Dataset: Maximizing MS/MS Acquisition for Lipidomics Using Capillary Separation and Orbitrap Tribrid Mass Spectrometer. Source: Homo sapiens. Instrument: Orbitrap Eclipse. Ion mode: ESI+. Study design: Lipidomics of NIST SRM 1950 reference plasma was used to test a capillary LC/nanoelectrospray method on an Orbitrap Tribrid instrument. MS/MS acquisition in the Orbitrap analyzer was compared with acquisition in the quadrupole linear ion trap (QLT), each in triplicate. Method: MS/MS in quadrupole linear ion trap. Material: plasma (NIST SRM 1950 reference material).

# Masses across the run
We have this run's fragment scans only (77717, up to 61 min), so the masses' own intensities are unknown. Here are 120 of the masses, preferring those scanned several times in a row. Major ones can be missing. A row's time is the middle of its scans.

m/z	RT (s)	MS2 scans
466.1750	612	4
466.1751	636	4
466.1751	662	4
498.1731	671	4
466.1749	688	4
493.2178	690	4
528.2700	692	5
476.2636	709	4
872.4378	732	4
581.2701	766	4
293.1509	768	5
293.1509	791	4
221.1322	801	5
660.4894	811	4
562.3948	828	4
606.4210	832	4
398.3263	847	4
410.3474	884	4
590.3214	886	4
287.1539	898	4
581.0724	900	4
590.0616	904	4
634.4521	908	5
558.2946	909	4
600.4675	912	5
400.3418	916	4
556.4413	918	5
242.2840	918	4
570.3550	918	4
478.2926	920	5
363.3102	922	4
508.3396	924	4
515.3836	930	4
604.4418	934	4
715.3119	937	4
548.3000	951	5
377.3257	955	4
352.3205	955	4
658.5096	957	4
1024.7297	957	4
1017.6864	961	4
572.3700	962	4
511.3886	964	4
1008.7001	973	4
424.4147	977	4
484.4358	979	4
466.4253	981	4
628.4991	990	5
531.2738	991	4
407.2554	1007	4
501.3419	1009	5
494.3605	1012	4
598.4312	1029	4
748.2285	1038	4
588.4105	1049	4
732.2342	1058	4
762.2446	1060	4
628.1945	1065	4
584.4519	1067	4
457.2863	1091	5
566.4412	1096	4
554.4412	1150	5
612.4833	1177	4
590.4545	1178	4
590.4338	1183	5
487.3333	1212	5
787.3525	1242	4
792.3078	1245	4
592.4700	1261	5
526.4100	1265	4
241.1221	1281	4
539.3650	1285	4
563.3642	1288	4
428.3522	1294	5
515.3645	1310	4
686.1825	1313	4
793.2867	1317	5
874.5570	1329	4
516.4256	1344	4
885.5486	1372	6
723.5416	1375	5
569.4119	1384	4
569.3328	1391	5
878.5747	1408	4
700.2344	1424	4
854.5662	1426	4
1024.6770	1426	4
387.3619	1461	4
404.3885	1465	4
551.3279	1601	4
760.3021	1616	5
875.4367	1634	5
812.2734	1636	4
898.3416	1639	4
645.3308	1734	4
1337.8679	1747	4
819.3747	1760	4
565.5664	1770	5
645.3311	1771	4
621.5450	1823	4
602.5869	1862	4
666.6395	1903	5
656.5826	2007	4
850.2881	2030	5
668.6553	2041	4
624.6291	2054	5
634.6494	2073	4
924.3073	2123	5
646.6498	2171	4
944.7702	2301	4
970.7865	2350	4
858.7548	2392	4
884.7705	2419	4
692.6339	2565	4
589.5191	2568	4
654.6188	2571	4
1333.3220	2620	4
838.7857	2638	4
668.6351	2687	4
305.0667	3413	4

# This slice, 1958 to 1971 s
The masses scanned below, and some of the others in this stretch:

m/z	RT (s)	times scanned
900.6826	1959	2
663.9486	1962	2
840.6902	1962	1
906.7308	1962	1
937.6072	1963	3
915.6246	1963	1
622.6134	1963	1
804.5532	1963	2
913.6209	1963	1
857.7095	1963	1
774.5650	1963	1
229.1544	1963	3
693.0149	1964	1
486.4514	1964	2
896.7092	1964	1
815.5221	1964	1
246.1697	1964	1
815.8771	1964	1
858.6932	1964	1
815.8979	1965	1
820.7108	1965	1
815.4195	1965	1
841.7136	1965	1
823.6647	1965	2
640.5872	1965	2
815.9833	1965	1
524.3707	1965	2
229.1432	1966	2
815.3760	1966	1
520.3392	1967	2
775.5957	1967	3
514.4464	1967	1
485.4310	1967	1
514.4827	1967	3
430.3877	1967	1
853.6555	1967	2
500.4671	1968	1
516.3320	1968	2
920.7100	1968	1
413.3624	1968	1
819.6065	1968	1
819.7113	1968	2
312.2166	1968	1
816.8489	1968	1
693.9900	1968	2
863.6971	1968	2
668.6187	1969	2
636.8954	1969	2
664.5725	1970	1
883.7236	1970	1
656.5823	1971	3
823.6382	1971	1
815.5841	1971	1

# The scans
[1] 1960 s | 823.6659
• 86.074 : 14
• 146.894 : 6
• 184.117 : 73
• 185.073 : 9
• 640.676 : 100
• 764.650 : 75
Probably SM 41:1;O2, C46H93N2O6P, as [M+Na]+. This scan alone may not settle the call. (p = 0.89)

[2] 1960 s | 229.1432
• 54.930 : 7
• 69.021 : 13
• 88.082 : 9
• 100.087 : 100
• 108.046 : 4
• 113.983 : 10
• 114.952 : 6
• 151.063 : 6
Best ion formula, uncertain: C12H21O4+. This ion alone may not settle the call. (p = 0.52)

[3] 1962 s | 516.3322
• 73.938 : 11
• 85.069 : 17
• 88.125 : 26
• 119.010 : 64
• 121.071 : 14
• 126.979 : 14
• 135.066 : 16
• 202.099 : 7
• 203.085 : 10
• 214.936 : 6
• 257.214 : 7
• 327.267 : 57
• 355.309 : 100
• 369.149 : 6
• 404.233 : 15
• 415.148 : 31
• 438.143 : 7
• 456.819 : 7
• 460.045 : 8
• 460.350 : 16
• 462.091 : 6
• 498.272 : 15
Best ion formula, uncertain: C30H46NO6+.

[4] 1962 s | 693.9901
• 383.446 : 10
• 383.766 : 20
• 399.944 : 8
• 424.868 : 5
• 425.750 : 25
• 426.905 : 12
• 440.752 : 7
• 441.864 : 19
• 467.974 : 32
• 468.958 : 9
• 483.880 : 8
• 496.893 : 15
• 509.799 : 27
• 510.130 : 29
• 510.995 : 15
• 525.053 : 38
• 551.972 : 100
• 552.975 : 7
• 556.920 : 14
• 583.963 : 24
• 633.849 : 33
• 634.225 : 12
Reads as inorganic or metal-containing ion. (p = 0.65)

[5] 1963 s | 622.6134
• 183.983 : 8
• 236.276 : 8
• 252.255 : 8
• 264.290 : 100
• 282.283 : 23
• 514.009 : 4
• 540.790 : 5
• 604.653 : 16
Best ion formula, uncertain: C40H80NO3+. Much of the strong signal is not assigned to this ion.

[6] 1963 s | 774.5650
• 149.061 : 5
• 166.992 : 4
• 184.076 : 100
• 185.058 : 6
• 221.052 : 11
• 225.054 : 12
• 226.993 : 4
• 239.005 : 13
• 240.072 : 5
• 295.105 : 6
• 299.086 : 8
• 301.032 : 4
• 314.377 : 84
Probably PC 34:2;O, C42H80NO9P, as [M+H]+. (p = 0.74)

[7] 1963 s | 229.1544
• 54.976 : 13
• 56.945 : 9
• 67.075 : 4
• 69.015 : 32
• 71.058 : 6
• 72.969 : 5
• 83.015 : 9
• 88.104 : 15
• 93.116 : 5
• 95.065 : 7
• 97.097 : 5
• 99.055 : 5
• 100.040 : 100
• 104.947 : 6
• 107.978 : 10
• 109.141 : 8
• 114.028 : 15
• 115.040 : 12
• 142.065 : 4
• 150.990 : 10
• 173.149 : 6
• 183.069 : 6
Best ion formula, uncertain: C11H21N2O3+. This scan alone may not settle the call.

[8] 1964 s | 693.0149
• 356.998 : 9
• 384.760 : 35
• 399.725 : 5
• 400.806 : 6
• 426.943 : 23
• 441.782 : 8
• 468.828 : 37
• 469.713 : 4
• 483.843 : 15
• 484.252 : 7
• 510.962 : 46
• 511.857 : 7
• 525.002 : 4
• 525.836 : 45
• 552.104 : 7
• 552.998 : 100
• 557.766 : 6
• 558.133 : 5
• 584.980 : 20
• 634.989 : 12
Reads as inorganic or metal-containing ion. (p = 0.65)

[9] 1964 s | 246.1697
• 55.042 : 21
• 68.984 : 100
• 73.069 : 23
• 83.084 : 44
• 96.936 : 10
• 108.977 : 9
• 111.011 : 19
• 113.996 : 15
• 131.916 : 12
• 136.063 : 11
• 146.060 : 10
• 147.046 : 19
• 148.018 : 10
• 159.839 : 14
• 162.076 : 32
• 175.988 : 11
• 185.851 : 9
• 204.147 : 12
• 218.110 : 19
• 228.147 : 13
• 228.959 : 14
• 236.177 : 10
Best ion formula, uncertain: C12H24NO4+. Much of the strong signal is not assigned to this ion.

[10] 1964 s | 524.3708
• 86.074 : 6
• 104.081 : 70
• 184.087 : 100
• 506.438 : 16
Best ion formula, uncertain: C26H55NO7P+. This scan alone may not settle the call. (p = 0.74)

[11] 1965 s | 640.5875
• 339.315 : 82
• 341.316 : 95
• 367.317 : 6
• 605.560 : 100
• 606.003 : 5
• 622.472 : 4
Best ion formula, uncertain: C39H78NO5+. Much of the strong signal is not assigned to this ion.

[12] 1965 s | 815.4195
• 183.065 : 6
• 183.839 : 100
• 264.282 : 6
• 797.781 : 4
Best ion formula, uncertain: C42H64NaO14+. Much of the strong signal is not assigned to this ion.

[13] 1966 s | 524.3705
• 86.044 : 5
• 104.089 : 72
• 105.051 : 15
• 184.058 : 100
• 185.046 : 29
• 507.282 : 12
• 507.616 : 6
Best ion formula, uncertain: C26H55NO7P+.

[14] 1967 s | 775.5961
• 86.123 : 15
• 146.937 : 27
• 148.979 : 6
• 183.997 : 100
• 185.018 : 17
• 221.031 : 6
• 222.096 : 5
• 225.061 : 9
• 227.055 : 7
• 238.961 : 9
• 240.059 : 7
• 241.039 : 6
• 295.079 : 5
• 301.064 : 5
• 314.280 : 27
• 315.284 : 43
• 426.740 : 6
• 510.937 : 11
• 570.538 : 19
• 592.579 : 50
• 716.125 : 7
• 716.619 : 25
Best ion formula, uncertain: C42H84N2O8P+.

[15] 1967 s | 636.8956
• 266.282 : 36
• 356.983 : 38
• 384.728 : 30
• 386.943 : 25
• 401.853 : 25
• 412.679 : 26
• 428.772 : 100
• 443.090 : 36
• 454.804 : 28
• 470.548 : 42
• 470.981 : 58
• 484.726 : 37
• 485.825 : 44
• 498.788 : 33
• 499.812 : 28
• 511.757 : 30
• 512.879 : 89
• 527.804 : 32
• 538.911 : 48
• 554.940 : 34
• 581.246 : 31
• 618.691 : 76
Reads as inorganic or metal-containing ion. (p = 0.65)

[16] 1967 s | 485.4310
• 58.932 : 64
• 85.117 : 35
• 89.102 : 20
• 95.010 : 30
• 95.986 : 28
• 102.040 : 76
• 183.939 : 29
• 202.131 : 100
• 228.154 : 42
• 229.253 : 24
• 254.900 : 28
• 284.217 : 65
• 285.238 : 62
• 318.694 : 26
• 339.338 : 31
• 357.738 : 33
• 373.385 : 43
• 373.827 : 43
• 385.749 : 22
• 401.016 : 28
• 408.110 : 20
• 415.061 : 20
Best ion formula, uncertain: C28H57N2O4+. This ion alone may not settle the call.

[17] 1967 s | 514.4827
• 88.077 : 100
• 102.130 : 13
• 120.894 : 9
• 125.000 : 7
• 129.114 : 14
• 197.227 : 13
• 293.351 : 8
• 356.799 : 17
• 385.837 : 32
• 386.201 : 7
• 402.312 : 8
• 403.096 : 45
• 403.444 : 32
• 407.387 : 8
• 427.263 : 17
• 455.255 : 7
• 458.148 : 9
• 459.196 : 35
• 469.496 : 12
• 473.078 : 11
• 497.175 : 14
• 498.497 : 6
Best ion formula, uncertain: C31H64NO4+. Much of the strong signal is not assigned to this ion.

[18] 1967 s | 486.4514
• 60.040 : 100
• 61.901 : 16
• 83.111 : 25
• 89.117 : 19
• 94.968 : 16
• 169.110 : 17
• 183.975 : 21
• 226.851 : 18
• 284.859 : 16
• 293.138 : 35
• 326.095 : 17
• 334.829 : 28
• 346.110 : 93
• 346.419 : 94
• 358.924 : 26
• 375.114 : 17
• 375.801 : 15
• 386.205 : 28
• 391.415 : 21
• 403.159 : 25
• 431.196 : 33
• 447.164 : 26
Best ion formula, uncertain: C29H60NO4+. Much of the strong signal is not assigned to this ion.

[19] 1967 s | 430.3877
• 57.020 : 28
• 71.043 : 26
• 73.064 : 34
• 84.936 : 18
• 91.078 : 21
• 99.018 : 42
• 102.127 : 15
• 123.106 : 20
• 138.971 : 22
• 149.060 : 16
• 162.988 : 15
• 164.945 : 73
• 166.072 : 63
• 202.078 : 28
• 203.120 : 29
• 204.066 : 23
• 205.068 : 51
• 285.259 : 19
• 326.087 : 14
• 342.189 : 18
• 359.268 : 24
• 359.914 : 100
Not annotated.

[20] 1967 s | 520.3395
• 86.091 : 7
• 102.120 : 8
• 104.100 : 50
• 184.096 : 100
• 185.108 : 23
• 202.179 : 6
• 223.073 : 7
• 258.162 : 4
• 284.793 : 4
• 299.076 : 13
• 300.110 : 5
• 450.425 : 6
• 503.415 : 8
Tentatively the lipid LPC 18:2 (C26H50NO7P, [M+H]+). This scan alone may not settle the call. (p = 0.69)

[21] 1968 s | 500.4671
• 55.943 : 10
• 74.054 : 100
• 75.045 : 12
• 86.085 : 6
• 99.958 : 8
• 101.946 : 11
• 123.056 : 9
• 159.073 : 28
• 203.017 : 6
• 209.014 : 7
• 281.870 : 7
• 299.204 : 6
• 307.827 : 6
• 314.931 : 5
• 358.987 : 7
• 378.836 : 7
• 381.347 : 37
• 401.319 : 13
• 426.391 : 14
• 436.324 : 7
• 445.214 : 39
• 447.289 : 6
Best ion formula, uncertain: C30H62NO4+. Much of the strong signal is not assigned to this ion.

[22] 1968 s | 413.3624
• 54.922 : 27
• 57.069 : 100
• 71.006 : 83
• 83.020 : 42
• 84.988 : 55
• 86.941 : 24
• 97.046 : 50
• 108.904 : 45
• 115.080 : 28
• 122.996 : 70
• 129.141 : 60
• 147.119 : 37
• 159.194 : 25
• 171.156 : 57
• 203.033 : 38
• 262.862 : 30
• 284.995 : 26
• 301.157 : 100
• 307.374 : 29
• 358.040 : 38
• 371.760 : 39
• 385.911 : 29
Best ion formula, uncertain: C25H49O4+.

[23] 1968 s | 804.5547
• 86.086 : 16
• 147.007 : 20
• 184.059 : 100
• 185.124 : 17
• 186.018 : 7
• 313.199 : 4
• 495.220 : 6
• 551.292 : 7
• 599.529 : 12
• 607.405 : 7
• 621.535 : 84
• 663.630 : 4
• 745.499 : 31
Tentatively the lipid PC 38:7 (C46H78NO8P, [M+H]+). This scan alone may not settle the call. (p = 0.69)

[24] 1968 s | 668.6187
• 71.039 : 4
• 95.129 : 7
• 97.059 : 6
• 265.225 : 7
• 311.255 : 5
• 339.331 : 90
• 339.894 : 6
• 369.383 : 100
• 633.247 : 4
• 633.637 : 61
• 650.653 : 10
Best ion formula, uncertain: C41H82NO5+. Much of the strong signal is not assigned to this ion.

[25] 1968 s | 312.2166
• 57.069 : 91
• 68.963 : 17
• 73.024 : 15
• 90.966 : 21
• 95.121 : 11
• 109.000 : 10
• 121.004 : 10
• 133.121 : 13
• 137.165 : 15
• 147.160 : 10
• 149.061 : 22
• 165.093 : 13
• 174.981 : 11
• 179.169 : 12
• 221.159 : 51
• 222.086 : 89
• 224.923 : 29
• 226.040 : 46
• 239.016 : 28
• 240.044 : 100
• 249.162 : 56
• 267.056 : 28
Assigned product ions: 133.121 C7H17O2+, 57.069 C4H9+. Best ion formula, uncertain: C17H30NO4+. Much of the strong signal is not assigned to this ion.

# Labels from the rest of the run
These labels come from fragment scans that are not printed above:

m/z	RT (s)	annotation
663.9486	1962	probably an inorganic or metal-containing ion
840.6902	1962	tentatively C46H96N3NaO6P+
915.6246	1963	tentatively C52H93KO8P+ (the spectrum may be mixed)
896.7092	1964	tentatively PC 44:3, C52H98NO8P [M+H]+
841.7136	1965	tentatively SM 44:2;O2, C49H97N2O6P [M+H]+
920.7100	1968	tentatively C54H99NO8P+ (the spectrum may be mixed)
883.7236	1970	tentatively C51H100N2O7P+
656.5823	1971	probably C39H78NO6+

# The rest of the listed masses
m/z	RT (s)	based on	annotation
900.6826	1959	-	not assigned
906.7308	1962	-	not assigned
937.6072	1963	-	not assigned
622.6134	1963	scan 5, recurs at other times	tentatively C40H80NO3+ (the spectrum may be mixed) (perhaps background, or a peak's tail)
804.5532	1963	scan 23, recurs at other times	tentatively PC 38:7, C46H78NO8P [M+H]+ (perhaps background, or a peak's tail)
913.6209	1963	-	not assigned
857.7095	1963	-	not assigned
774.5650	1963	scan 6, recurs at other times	likely PC 34:2;O, C42H80NO9P [M+H]+ (perhaps background, or a peak's tail)
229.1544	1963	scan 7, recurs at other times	tentatively C11H21N2O3+ (perhaps background, or a peak's tail)
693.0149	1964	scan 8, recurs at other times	probably an inorganic or metal-containing ion (perhaps background, or a peak's tail)
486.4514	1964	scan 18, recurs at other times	tentatively C29H60NO4+ (the spectrum may be mixed) (perhaps background, or a peak's tail)
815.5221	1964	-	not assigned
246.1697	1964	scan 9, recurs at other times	tentatively C12H24NO4+ (the spectrum may be mixed) (perhaps background, or a peak's tail)
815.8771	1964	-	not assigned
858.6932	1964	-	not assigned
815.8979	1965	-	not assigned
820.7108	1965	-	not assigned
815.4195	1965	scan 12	tentatively C42H64NaO14+ (the spectrum may be mixed)
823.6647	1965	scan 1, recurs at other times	likely SM 41:1;O2, C46H93N2O6P [M+Na]+ (perhaps background, or a peak's tail)
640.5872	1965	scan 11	tentatively C39H78NO5+ (the spectrum may be mixed)
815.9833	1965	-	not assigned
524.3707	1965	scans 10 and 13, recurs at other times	tentatively C26H55NO7P+ (perhaps background, or a peak's tail)
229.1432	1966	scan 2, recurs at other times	tentatively C12H21O4+ (perhaps background, or a peak's tail)
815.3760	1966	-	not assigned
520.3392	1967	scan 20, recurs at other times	tentatively LPC 18:2, C26H50NO7P [M+H]+ (perhaps background, or a peak's tail)
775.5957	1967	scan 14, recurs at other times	tentatively C42H84N2O8P+ (perhaps background, or a peak's tail)
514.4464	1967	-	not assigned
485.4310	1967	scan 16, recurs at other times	tentatively C28H57N2O4+ (perhaps background, or a peak's tail)
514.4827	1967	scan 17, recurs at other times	tentatively C31H64NO4+ (the spectrum may be mixed) (perhaps background, or a peak's tail)
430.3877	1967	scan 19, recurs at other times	not assigned (perhaps background, or a peak's tail)
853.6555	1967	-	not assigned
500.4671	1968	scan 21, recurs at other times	tentatively C30H62NO4+ (the spectrum may be mixed) (perhaps background, or a peak's tail)
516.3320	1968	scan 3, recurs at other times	tentatively C30H46NO6+ (perhaps background, or a peak's tail)
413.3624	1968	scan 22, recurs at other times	tentatively C25H49O4+ (perhaps background, or a peak's tail)
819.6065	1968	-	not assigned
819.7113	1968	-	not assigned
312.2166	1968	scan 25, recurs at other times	tentatively C17H30NO4+ (the spectrum may be mixed) (perhaps background, or a peak's tail)
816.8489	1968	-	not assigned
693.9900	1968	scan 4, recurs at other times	probably an inorganic or metal-containing ion (perhaps background, or a peak's tail)
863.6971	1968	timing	probably [M+Na]+ of the molecule that gives 841.7136 (tentatively SM 44:2;O2)
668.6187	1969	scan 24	tentatively C41H82NO5+ (the spectrum may be mixed)
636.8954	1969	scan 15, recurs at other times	probably an inorganic or metal-containing ion (perhaps background, or a peak's tail)
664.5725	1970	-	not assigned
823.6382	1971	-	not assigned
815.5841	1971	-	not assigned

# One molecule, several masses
- At 1965 s, 2 masses probably come from one molecule, tentatively SM 44:2;O2 (C49H97N2O6P): 841.7136 [M+H]+ and 863.6971 [M+Na]+.